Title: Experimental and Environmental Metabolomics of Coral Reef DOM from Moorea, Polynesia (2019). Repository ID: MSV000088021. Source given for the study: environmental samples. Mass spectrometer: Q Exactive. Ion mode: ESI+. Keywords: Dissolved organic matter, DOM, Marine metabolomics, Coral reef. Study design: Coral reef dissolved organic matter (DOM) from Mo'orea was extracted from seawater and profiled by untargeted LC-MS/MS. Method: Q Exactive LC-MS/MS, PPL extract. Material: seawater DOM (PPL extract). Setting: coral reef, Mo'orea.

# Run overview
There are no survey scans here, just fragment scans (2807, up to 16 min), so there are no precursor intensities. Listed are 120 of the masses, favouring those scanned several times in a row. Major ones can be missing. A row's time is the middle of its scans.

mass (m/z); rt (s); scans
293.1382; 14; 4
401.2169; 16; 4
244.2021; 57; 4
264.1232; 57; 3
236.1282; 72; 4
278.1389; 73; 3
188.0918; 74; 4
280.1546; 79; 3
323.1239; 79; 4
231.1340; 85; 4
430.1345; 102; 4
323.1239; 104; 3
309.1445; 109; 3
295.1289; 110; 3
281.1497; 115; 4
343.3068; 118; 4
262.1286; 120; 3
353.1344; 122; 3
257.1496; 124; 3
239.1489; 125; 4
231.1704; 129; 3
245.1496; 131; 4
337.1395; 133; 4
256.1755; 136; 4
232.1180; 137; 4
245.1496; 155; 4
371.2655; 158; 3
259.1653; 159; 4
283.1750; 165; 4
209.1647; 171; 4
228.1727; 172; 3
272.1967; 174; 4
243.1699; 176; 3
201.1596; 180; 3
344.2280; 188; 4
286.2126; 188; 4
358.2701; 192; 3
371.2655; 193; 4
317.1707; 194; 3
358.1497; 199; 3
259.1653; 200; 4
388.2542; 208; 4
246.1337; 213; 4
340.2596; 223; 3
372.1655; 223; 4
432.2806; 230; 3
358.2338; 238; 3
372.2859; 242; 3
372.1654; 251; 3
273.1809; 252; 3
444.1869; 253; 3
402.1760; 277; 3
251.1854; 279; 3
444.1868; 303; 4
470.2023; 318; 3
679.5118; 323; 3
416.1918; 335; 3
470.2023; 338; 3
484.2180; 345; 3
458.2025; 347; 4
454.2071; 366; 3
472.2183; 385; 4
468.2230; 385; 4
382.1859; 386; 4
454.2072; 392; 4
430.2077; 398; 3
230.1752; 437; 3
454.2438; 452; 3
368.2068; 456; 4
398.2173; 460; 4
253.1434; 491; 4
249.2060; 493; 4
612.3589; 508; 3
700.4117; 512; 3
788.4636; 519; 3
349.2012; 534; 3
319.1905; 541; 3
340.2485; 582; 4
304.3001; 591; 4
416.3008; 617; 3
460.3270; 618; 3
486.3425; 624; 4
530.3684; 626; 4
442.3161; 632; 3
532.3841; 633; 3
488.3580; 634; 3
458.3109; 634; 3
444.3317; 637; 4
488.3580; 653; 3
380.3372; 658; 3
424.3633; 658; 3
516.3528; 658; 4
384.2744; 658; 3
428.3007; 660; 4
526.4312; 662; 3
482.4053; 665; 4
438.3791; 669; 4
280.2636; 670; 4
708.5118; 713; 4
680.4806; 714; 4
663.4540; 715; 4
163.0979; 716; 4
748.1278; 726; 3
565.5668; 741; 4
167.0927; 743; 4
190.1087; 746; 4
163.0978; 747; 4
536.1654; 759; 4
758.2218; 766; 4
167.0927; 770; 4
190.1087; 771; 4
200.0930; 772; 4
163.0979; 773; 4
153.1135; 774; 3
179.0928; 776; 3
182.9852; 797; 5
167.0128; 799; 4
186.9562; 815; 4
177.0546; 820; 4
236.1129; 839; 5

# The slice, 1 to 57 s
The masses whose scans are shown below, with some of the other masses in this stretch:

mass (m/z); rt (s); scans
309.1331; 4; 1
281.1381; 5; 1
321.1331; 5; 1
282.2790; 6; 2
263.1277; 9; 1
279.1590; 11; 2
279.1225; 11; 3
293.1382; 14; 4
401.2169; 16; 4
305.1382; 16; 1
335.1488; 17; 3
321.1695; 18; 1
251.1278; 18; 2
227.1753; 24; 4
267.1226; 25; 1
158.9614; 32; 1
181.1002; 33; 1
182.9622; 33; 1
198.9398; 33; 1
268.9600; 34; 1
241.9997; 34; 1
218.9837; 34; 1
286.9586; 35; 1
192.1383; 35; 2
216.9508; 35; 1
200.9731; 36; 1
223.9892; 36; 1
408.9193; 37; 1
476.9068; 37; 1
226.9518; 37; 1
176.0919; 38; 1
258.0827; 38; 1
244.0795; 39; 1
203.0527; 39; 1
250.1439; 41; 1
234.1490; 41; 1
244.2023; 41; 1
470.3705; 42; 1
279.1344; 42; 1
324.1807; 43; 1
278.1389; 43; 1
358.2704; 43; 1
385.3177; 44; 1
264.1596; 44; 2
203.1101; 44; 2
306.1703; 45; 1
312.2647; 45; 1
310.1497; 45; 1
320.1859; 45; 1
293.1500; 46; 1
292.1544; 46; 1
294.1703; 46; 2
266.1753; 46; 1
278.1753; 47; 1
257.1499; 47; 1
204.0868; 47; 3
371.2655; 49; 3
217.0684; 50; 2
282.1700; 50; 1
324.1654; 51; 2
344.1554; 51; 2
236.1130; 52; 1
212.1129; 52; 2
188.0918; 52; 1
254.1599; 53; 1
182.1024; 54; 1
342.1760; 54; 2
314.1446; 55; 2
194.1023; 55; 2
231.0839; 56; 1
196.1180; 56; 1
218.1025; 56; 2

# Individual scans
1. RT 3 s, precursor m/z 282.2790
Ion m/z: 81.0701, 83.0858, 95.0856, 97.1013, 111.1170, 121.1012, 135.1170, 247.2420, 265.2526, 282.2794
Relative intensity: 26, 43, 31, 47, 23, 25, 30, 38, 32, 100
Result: Tentatively the lipid FA 18:1 amide (C18H35NO, [M+H]+).
Peak formulas, by exact mass: m/z 81.0701 C6H9+ | m/z 83.0858 C6H11+ loss of C12H25NO | m/z 95.0856 C7H11+ loss of C11H25NO | m/z 97.1013 C7H13+ loss of C11H23NO | m/z 111.1170 C8H15+ loss of C10H21NO | m/z 121.1012 C9H13+ | m/z 135.1170 C10H15+ | m/z 247.2420 C18H31+ loss of H2O + NH3 | m/z 265.2526 C18H33O+ loss of NH3 | m/z 282.2794 C18H36NO+ precursor

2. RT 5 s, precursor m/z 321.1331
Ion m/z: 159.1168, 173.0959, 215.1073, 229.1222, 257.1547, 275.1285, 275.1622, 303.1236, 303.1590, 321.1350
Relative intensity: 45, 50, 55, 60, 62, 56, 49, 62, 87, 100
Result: Ion C17H21O6+, likely [M+H]+ of C17H20O6; structure open.
Peak formulas, by exact mass: m/z 159.1168 C12H15+ loss of C5H6O6 | m/z 173.0959 C12H13O+ loss of C5H8O5 | m/z 215.1073 C14H15O2+ loss of C3H6O4 | m/z 229.1222 C15H17O2+ loss of C2H4O4 | m/z 275.1285 C16H19O4+ loss of CH2O2 | m/z 303.1236 C17H19O5+ loss of H2O | m/z 321.1350 C17H21O6+ precursor

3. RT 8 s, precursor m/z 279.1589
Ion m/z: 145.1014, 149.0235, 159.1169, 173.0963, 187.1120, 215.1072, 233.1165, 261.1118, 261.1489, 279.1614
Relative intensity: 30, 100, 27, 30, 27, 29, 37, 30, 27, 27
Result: Ion C16H23O4+, likely [M+H]+ of C16H22O4; structure open.
Peak formulas, by exact mass: m/z 145.1014 C11H13+ loss of C5H10O4 | m/z 149.0235 C8H5O3+ loss of C8H18O | m/z 159.1169 C12H15+ loss of C4H8O4 | m/z 173.0963 C12H13O+ loss of C4H10O3 | m/z 187.1120 C13H15O+ loss of C3H8O3 | m/z 215.1072 C14H15O2+ | m/z 233.1165 C14H17O3+ loss of C2H6O | m/z 261.1489 C16H21O3+ loss of H2O | m/z 279.1614 C16H23O4+ precursor
Ranked candidates for C16H22O4 [M+H]+: Dibutyl phthalate, CCCCOC(=O)c1ccccc1C(=O)OCCCC 0.45 | something else 0.55

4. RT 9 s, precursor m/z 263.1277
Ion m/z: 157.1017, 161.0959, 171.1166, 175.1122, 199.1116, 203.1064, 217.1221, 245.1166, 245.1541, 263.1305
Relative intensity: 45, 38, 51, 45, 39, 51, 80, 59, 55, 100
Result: Neutral losses: H2O to 245.1166, CH2O2 to 217.1221, C2H4O2 to 203.1064, CH2O2 + H2O to 199.1116. Small ions: 171.1166 C13H15+, 157.1017 C12H13+.

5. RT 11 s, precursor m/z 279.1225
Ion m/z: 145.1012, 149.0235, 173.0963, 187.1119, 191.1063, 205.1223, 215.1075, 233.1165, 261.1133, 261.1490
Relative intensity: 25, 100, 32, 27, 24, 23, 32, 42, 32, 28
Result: Neutral losses: H2O to 261.1133, CH2O2 to 233.1165, CH2O2 + H2O to 215.1075, C2H2O3 to 205.1223. Small ions: 145.1012 C11H13+.

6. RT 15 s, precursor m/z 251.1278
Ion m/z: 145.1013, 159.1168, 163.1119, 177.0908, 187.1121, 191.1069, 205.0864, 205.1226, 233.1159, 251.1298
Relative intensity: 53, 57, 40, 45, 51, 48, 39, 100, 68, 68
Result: Neutral losses: CH2O2 to 205.1226, C2H6O to 205.0864, C2H4O2 to 191.1069, CH2O2 + H2O to 187.1121. Small ions: 163.1119 C11H15O+, 159.1168 C12H15+, 145.1013 C11H13+.

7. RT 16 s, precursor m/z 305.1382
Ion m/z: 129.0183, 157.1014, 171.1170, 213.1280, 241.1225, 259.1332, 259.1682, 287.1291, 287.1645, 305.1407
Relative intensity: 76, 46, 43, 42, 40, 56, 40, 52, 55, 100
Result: Neutral losses: CH2O2 to 259.1332, CH2O2 + H2O to 241.1225. Small ions: 171.1170 C13H15+, 157.1014 C12H13+, 129.0183 C5H5O4+.

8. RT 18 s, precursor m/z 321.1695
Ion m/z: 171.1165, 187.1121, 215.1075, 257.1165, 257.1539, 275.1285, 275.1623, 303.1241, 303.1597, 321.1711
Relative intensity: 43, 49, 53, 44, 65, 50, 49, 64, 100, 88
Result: Ion C18H25O5+, likely [M+H]+ of C18H24O5; structure open.
Peak formulas, by exact mass: m/z 171.1165 C13H15+ loss of C5H10O5 | m/z 187.1121 C13H15O+ loss of C5H10O4 | m/z 215.1075 C14H15O2+ loss of C4H10O3 | m/z 257.1165 C16H17O3+ | m/z 257.1539 C17H21O2+ loss of CH2O2 + H2O | m/z 275.1285 C16H19O4+ loss of C2H6O | m/z 303.1597 C18H23O4+ loss of H2O | m/z 321.1711 C18H25O5+ precursor

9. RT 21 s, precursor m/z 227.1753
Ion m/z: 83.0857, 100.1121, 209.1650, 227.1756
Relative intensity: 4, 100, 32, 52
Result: Ion formula C12H23N2O2+; adduct and structure open.
Peak formulas, by exact mass: m/z 83.0857 C6H11+ loss of C6H12N2O2 | m/z 100.1121 C6H14N+ loss of C6H9NO2 | m/z 209.1650 C12H21N2O+ loss of H2O | m/z 227.1756 C12H23N2O2+ precursor

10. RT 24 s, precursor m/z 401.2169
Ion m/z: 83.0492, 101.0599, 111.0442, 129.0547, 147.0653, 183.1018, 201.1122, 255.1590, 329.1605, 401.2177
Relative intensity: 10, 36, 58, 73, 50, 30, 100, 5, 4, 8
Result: Ion formula C20H33O8+; adduct and structure open. Likely class: Carboxylic acids and derivatives.
Peak formulas, by exact mass: m/z 83.0492 C5H7O+ | m/z 101.0599 C5H9O2+ | m/z 111.0442 C6H7O2+ | m/z 129.0547 C6H9O3+ | m/z 147.0653 C6H11O4+ | m/z 183.1018 C10H15O3+ | m/z 201.1122 C10H17O4+ | m/z 255.1590 C14H23O4+ loss of C6H10O4 | m/z 401.2177 C20H33O8+ precursor

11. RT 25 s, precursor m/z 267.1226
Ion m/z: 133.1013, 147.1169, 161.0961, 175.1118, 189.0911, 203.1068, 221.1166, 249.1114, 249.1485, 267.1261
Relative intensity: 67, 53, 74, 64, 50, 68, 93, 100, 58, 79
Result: Neutral losses: H2O to 249.1114, CH2O2 to 221.1166, CH2O2 + H2O to 203.1068. Small ions: 147.1169 C11H15+, 133.1013 C10H13+.

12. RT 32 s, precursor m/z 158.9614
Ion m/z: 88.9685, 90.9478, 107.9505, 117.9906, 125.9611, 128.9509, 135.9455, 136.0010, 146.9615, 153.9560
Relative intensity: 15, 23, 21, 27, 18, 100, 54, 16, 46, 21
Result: Likely salt cluster ion.

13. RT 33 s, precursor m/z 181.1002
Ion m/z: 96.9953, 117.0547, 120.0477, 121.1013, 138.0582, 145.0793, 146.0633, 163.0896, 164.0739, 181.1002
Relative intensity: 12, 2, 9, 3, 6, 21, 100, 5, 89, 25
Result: Ion C6H17N2O2S+, likely [M+H]+ of C6H16N2O2S; structure open.
Peak formulas, by exact mass: m/z 120.0477 C4H10NOS+ loss of C2H7NO | m/z 138.0582 C4H12NO2S+ loss of C2H5N | m/z 145.0793 C6H13N2S+ loss of 2 H2O | m/z 146.0633 C6H12NOS+ loss of H2O + NH3 | m/z 163.0896 C6H15N2OS+ loss of H2O | m/z 164.0739 C6H14NO2S+ loss of NH3 | m/z 181.1002 C6H17N2O2S+ precursor

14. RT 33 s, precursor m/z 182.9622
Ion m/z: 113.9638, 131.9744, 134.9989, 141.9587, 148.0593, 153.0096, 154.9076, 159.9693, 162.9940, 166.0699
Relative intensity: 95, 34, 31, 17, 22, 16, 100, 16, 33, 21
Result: Likely inorganic or metal-containing ion. This scan alone may not settle the call.

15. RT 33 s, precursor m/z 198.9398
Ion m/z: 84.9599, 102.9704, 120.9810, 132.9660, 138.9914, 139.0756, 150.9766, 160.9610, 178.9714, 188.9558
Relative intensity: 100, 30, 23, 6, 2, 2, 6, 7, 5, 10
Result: Likely inorganic or metal-containing ion.

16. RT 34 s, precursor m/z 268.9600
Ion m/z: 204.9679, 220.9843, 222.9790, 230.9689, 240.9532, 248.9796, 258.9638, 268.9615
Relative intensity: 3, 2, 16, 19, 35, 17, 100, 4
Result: Likely inorganic or metal-containing ion.

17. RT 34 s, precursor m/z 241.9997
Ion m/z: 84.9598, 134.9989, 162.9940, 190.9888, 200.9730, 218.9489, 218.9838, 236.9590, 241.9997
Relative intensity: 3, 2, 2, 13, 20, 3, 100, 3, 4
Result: Likely inorganic or metal-containing ion.

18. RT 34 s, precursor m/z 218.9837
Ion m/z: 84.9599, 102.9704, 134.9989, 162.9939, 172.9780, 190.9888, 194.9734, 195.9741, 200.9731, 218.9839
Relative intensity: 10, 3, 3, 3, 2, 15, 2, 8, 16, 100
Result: Likely calcium adduct ion: CaC8H5NO4+.

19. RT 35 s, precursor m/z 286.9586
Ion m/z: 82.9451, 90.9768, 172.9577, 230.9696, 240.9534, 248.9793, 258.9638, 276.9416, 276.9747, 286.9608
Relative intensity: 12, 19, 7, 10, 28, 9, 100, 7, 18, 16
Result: Likely inorganic or metal-containing ion.

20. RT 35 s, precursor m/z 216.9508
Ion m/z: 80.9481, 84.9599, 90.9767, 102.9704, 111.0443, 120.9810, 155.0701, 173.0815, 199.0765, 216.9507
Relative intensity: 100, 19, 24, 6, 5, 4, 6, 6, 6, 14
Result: Likely inorganic or metal-containing ion.

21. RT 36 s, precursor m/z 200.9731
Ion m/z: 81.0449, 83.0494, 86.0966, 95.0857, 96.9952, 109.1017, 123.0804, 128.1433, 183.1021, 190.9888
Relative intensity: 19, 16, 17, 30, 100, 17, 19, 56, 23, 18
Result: Unknown.

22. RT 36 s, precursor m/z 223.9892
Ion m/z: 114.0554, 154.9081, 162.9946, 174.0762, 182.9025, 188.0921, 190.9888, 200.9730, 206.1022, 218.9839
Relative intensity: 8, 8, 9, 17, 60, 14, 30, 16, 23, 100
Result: Likely inorganic or metal-containing ion.

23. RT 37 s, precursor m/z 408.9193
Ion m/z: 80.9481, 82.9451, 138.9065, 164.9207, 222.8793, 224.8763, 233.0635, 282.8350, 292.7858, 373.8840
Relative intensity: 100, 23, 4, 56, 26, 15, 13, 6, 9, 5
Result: Likely inorganic or metal-containing ion.

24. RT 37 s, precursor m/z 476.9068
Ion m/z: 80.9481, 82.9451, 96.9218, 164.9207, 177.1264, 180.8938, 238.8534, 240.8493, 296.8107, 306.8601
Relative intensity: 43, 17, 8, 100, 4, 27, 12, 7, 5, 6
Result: Likely inorganic or metal-containing ion.

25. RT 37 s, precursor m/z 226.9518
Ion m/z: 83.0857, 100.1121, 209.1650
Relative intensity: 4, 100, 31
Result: Likely salt cluster ion. This scan alone may not settle the call.

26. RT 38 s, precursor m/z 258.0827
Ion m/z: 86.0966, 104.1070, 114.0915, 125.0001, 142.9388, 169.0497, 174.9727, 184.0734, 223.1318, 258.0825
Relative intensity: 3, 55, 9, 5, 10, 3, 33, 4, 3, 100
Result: No confident match or formula.

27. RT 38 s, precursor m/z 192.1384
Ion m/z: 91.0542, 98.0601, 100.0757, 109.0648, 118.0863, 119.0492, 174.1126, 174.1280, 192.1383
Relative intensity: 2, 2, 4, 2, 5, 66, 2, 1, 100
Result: Ion formula C12H18NO+; adduct and structure open. Likely class: Benzene and substituted derivatives.
Peak formulas, by exact mass: m/z 100.0757 C5H10NO+ loss of C7H8 | m/z 119.0492 C8H7O+ loss of C4H11N | m/z 192.1383 C12H18NO+ precursor

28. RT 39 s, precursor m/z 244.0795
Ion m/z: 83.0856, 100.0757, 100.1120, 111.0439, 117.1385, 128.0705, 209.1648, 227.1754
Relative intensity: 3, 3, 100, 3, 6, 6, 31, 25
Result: Best ion formula, uncertain: C8H15NNaO6+. This scan alone may not settle the call.
Peak formulas, by exact mass: m/z 128.0705 C6H10NO2+ loss of C2H5NaO4

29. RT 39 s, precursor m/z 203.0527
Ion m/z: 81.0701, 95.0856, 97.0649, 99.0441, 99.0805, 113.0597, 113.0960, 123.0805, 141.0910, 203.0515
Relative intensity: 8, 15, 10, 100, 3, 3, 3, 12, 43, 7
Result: Best ion formula, uncertain: C6H12NaO6+. This scan alone may not settle the call.
Peak formulas, by exact mass: m/z 99.0441 C5H7O2+ | m/z 203.0515 C6H12NaO6+ precursor

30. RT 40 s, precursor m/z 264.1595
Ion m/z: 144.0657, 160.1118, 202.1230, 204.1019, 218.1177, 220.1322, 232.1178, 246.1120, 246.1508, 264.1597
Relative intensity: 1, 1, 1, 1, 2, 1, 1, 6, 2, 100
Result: Ion formula C15H22NO3+; adduct and structure open.

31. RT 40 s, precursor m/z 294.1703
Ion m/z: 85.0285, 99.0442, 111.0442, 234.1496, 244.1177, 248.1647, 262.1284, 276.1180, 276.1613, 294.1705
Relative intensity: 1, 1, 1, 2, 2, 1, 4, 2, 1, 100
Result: Best ion formula, uncertain: C16H24NO4+.
Peak formulas, by exact mass: m/z 85.0285 C4H5O2+ | m/z 99.0442 C5H7O2+ loss of C11H17NO2 | m/z 111.0442 C6H7O2+ loss of C10H17NO2 | m/z 234.1496 C14H20NO2+ loss of C2H4O2 | m/z 248.1647 C15H22NO2+ loss of CH2O2 | m/z 294.1705 C16H24NO4+ precursor

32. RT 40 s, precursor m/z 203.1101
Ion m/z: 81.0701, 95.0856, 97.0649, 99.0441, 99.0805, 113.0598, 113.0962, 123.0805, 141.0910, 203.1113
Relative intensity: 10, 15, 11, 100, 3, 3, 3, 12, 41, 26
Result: Best ion formula, uncertain: C10H19O2S+.
Peak formulas, by exact mass: m/z 81.0701 C6H9+ loss of C4H10O2S | m/z 95.0856 C7H11+ loss of C3H8O2S | m/z 97.0649 C6H9O+ loss of C4H10OS | m/z 99.0441 C5H7O2+ loss of C5H12S | m/z 123.0805 C8H11O+ | m/z 141.0910 C8H13O2+ loss of C2H6S | m/z 203.1113 C10H19O2S+ precursor

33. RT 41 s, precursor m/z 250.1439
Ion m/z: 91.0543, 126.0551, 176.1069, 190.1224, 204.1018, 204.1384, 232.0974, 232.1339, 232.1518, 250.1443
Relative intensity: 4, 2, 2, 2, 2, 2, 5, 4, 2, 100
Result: Ion formula C14H20NO3+; adduct and structure open.
Peak formulas, by exact mass: m/z 91.0543 C7H7+ loss of C7H13NO3 | m/z 126.0551 C6H8NO2+ loss of C8H12O | m/z 176.1069 C11H14NO+ loss of C3H6O2 | m/z 190.1224 C12H16NO+ loss of C2H4O2 | m/z 204.1018 C12H14NO2+ loss of C2H6O | m/z 204.1384 C13H18NO+ loss of CH2O2 | m/z 232.1339 C14H18NO2+ loss of H2O | m/z 250.1443 C14H20NO3+ precursor

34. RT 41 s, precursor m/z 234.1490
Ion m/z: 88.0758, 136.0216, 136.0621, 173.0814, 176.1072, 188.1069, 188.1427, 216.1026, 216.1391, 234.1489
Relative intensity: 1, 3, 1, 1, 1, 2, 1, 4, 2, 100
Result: Ion formula C14H20NO2+; adduct and structure open.
Peak formulas, by exact mass: m/z 88.0758 C4H10NO+ loss of C10H10O | m/z 176.1072 C11H14NO+ loss of C3H6O | m/z 188.1069 C12H14NO+ loss of C2H6O | m/z 188.1427 C13H18N+ loss of CH2O2 | m/z 216.1391 C14H18NO+ loss of H2O | m/z 234.1489 C14H20NO2+ precursor

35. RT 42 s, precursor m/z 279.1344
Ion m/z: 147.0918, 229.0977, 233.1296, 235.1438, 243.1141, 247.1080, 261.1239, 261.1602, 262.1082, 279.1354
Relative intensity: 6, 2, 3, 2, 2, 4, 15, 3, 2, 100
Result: Ion C14H19N2O4+, likely [M+H]+ of C14H18N2O4; structure open.
Peak formulas, by exact mass: m/z 147.0918 C9H11N2+ loss of C5H8O4 | m/z 229.0977 C13H13N2O2+ | m/z 233.1296 C13H17N2O2+ loss of CH2O2 | m/z 235.1438 C13H19N2O2+ loss of CO2 | m/z 247.1080 C13H15N2O3+ loss of CH4O | m/z 261.1239 C14H17N2O3+ loss of H2O | m/z 262.1082 C14H16NO4+ loss of NH3 | m/z 279.1354 C14H19N2O4+ precursor

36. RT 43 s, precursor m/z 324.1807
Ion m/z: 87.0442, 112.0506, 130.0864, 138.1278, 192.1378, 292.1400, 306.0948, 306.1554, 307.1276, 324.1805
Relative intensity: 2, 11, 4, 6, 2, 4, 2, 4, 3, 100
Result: Best ion formula, uncertain: C17H26NO5+. This scan alone may not settle the call.
Peak formulas, by exact mass: m/z 87.0442 C4H7O2+ | m/z 192.1378 C12H18NO+ loss of C5H8O4 | m/z 324.1805 C17H26NO5+ precursor

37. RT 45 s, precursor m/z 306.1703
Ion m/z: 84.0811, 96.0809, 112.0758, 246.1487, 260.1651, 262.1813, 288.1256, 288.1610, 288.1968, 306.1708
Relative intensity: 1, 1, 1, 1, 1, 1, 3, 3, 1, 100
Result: Ion formula C17H24NO4+; adduct and structure open.
Peak formulas, by exact mass: m/z 84.0811 C5H10N+ | m/z 96.0809 C6H10N+ | m/z 112.0758 C6H10NO+ loss of C11H14O3 | m/z 246.1487 C15H20NO2+ loss of C2H4O2 | m/z 260.1651 C16H22NO2+ loss of CH2O2 | m/z 262.1813 C16H24NO2+ loss of CO2 | m/z 306.1708 C17H24NO4+ precursor

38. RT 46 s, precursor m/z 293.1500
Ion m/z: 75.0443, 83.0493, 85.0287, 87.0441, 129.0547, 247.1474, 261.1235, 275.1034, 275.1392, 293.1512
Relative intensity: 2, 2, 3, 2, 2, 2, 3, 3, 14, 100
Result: Best ion formula, uncertain: C15H21N2O4+.
Peak formulas, by exact mass: m/z 75.0443 C3H7O2+ | m/z 83.0493 C5H7O+ | m/z 85.0287 C4H5O2+ | m/z 87.0441 C4H7O2+ | m/z 129.0547 C6H9O3+ loss of C9H12N2O | m/z 261.1235 C14H17N2O3+ loss of CH4O | m/z 275.1392 C15H19N2O3+ loss of H2O | m/z 293.1512 C15H21N2O4+ precursor

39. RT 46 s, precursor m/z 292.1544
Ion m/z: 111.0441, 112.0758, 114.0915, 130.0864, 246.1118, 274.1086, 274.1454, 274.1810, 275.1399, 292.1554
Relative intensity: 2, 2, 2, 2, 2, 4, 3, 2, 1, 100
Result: Ion formula C16H22NO4+; adduct and structure open.
Peak formulas, by exact mass: m/z 111.0441 C6H7O2+ loss of C10H15NO2 | m/z 112.0758 C6H10NO+ loss of C10H12O3 | m/z 114.0915 C6H12NO+ loss of C10H10O3 | m/z 130.0864 C6H12NO2+ loss of C10H10O2 | m/z 246.1118 C14H16NO3+ loss of C2H6O | m/z 292.1554 C16H22NO4+ precursor

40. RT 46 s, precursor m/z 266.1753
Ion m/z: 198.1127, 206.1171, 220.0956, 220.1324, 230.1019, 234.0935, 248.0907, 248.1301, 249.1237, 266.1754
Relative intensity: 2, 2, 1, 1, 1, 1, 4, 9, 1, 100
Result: Ion formula C15H24NO3+; adduct and structure open. This scan alone may not settle the call.

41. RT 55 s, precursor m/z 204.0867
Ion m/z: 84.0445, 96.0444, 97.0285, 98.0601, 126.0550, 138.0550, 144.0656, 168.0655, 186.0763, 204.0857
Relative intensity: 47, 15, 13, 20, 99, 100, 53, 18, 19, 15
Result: Ion formula C8H14NO5+; adduct and structure open. Possibly formed in the source.
Peak formulas, by exact mass: m/z 84.0445 C4H6NO+ loss of C4H8O4 | m/z 96.0444 C5H6NO+ loss of C3H8O4 | m/z 97.0285 C5H5O2+ loss of C3H9NO3 | m/z 98.0601 C5H8NO+ loss of C3H6O4 | m/z 126.0550 C6H8NO2+ loss of C2H6O3 | m/z 138.0550 C7H8NO2+ | m/z 144.0656 C6H10NO3+ loss of C2H4O2 | m/z 168.0655 C8H10NO3+ loss of 2 H2O | m/z 186.0763 C8H12NO4+ loss of H2O | m/z 204.0857 C8H14NO5+ precursor

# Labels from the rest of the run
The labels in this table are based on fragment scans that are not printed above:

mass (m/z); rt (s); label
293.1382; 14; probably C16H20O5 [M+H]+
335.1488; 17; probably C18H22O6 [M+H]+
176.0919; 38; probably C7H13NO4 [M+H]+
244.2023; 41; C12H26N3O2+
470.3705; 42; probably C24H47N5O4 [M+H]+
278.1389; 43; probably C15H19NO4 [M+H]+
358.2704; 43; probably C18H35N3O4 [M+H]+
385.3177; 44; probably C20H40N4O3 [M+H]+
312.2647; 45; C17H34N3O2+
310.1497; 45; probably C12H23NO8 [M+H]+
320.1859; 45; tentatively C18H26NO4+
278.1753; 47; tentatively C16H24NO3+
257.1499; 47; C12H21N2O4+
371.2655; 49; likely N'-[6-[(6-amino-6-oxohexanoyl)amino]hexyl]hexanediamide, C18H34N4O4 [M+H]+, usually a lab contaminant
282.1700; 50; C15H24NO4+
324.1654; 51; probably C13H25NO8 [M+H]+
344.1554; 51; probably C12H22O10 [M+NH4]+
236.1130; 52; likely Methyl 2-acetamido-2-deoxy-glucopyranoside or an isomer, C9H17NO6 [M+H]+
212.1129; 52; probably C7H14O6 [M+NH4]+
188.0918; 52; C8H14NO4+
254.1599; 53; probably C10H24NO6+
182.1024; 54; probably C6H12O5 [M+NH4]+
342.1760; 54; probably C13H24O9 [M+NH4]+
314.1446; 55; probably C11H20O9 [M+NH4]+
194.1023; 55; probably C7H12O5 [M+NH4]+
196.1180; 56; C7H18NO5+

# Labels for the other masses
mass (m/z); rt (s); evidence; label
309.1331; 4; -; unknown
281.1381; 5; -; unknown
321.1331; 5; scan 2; probably C17H20O6 [M+H]+
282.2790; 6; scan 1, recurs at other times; tentatively FA 18:1 amide, C18H35NO [M+H]+, usually a lab contaminant (perhaps background, or a peak's tail)
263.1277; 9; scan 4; unknown
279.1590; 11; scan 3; probably C16H22O4 [M+H]+
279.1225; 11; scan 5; unknown
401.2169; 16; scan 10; C20H33O8+
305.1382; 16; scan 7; unknown
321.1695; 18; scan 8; probably C18H24O5 [M+H]+
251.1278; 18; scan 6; unknown
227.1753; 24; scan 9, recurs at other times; C12H23N2O2+ (perhaps background, or a peak's tail)
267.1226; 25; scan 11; unknown
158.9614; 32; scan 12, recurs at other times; probably a salt cluster ion (perhaps background, or a peak's tail)
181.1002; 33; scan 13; probably C6H16N2O2S [M+H]+
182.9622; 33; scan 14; probably an inorganic or metal-containing ion
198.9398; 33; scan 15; probably an inorganic or metal-containing ion
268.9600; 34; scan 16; probably an inorganic or metal-containing ion
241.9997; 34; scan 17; probably an inorganic or metal-containing ion
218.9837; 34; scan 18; probably a calcium adduct ion
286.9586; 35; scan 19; probably an inorganic or metal-containing ion
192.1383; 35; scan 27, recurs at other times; C12H18NO+ (perhaps background, or a peak's tail)
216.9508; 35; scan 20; probably an inorganic or metal-containing ion
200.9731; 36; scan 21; unknown
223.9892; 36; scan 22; probably an inorganic or metal-containing ion
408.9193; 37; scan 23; probably an inorganic or metal-containing ion
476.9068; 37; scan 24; probably an inorganic or metal-containing ion
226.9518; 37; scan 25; probably a salt cluster ion
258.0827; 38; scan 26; unknown
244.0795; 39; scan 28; tentatively C8H15NNaO6+
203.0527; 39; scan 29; tentatively C6H12NaO6+
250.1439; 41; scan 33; C14H20NO3+
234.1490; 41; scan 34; C14H20NO2+
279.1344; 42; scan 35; probably C14H18N2O4 [M+H]+
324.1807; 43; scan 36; tentatively C17H26NO5+
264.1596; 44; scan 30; probably C15H22NO3+
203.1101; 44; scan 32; tentatively C10H19O2S+
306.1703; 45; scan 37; C17H24NO4+
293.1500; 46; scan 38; tentatively C15H21N2O4+
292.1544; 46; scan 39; C16H22NO4+
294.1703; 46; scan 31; tentatively C16H24NO4+
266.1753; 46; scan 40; probably C15H24NO3+
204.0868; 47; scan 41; C8H14NO5+
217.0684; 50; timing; probably [M+Na]+ of the molecule that gives 212.1129 (C7H14O6)
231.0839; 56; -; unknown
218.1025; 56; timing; probably [M+H-H2O]+ of the molecule that gives 236.1130 (likely Methyl 2-acetamido-2-deoxy-glucopyranoside or an isomer)

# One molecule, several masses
- At 52 s, 2 masses probably come from one molecule, likely Methyl 2-acetamido-2-deoxy-glucopyranoside or an isomer (C9H17NO6): 236.1130 [M+H]+ and 218.1025 [M+H-H2O]+.
- At 52 s, 2 masses probably come from one molecule, C7H14O6: 212.1129 [M+NH4]+ and 217.0684 [M+Na]+.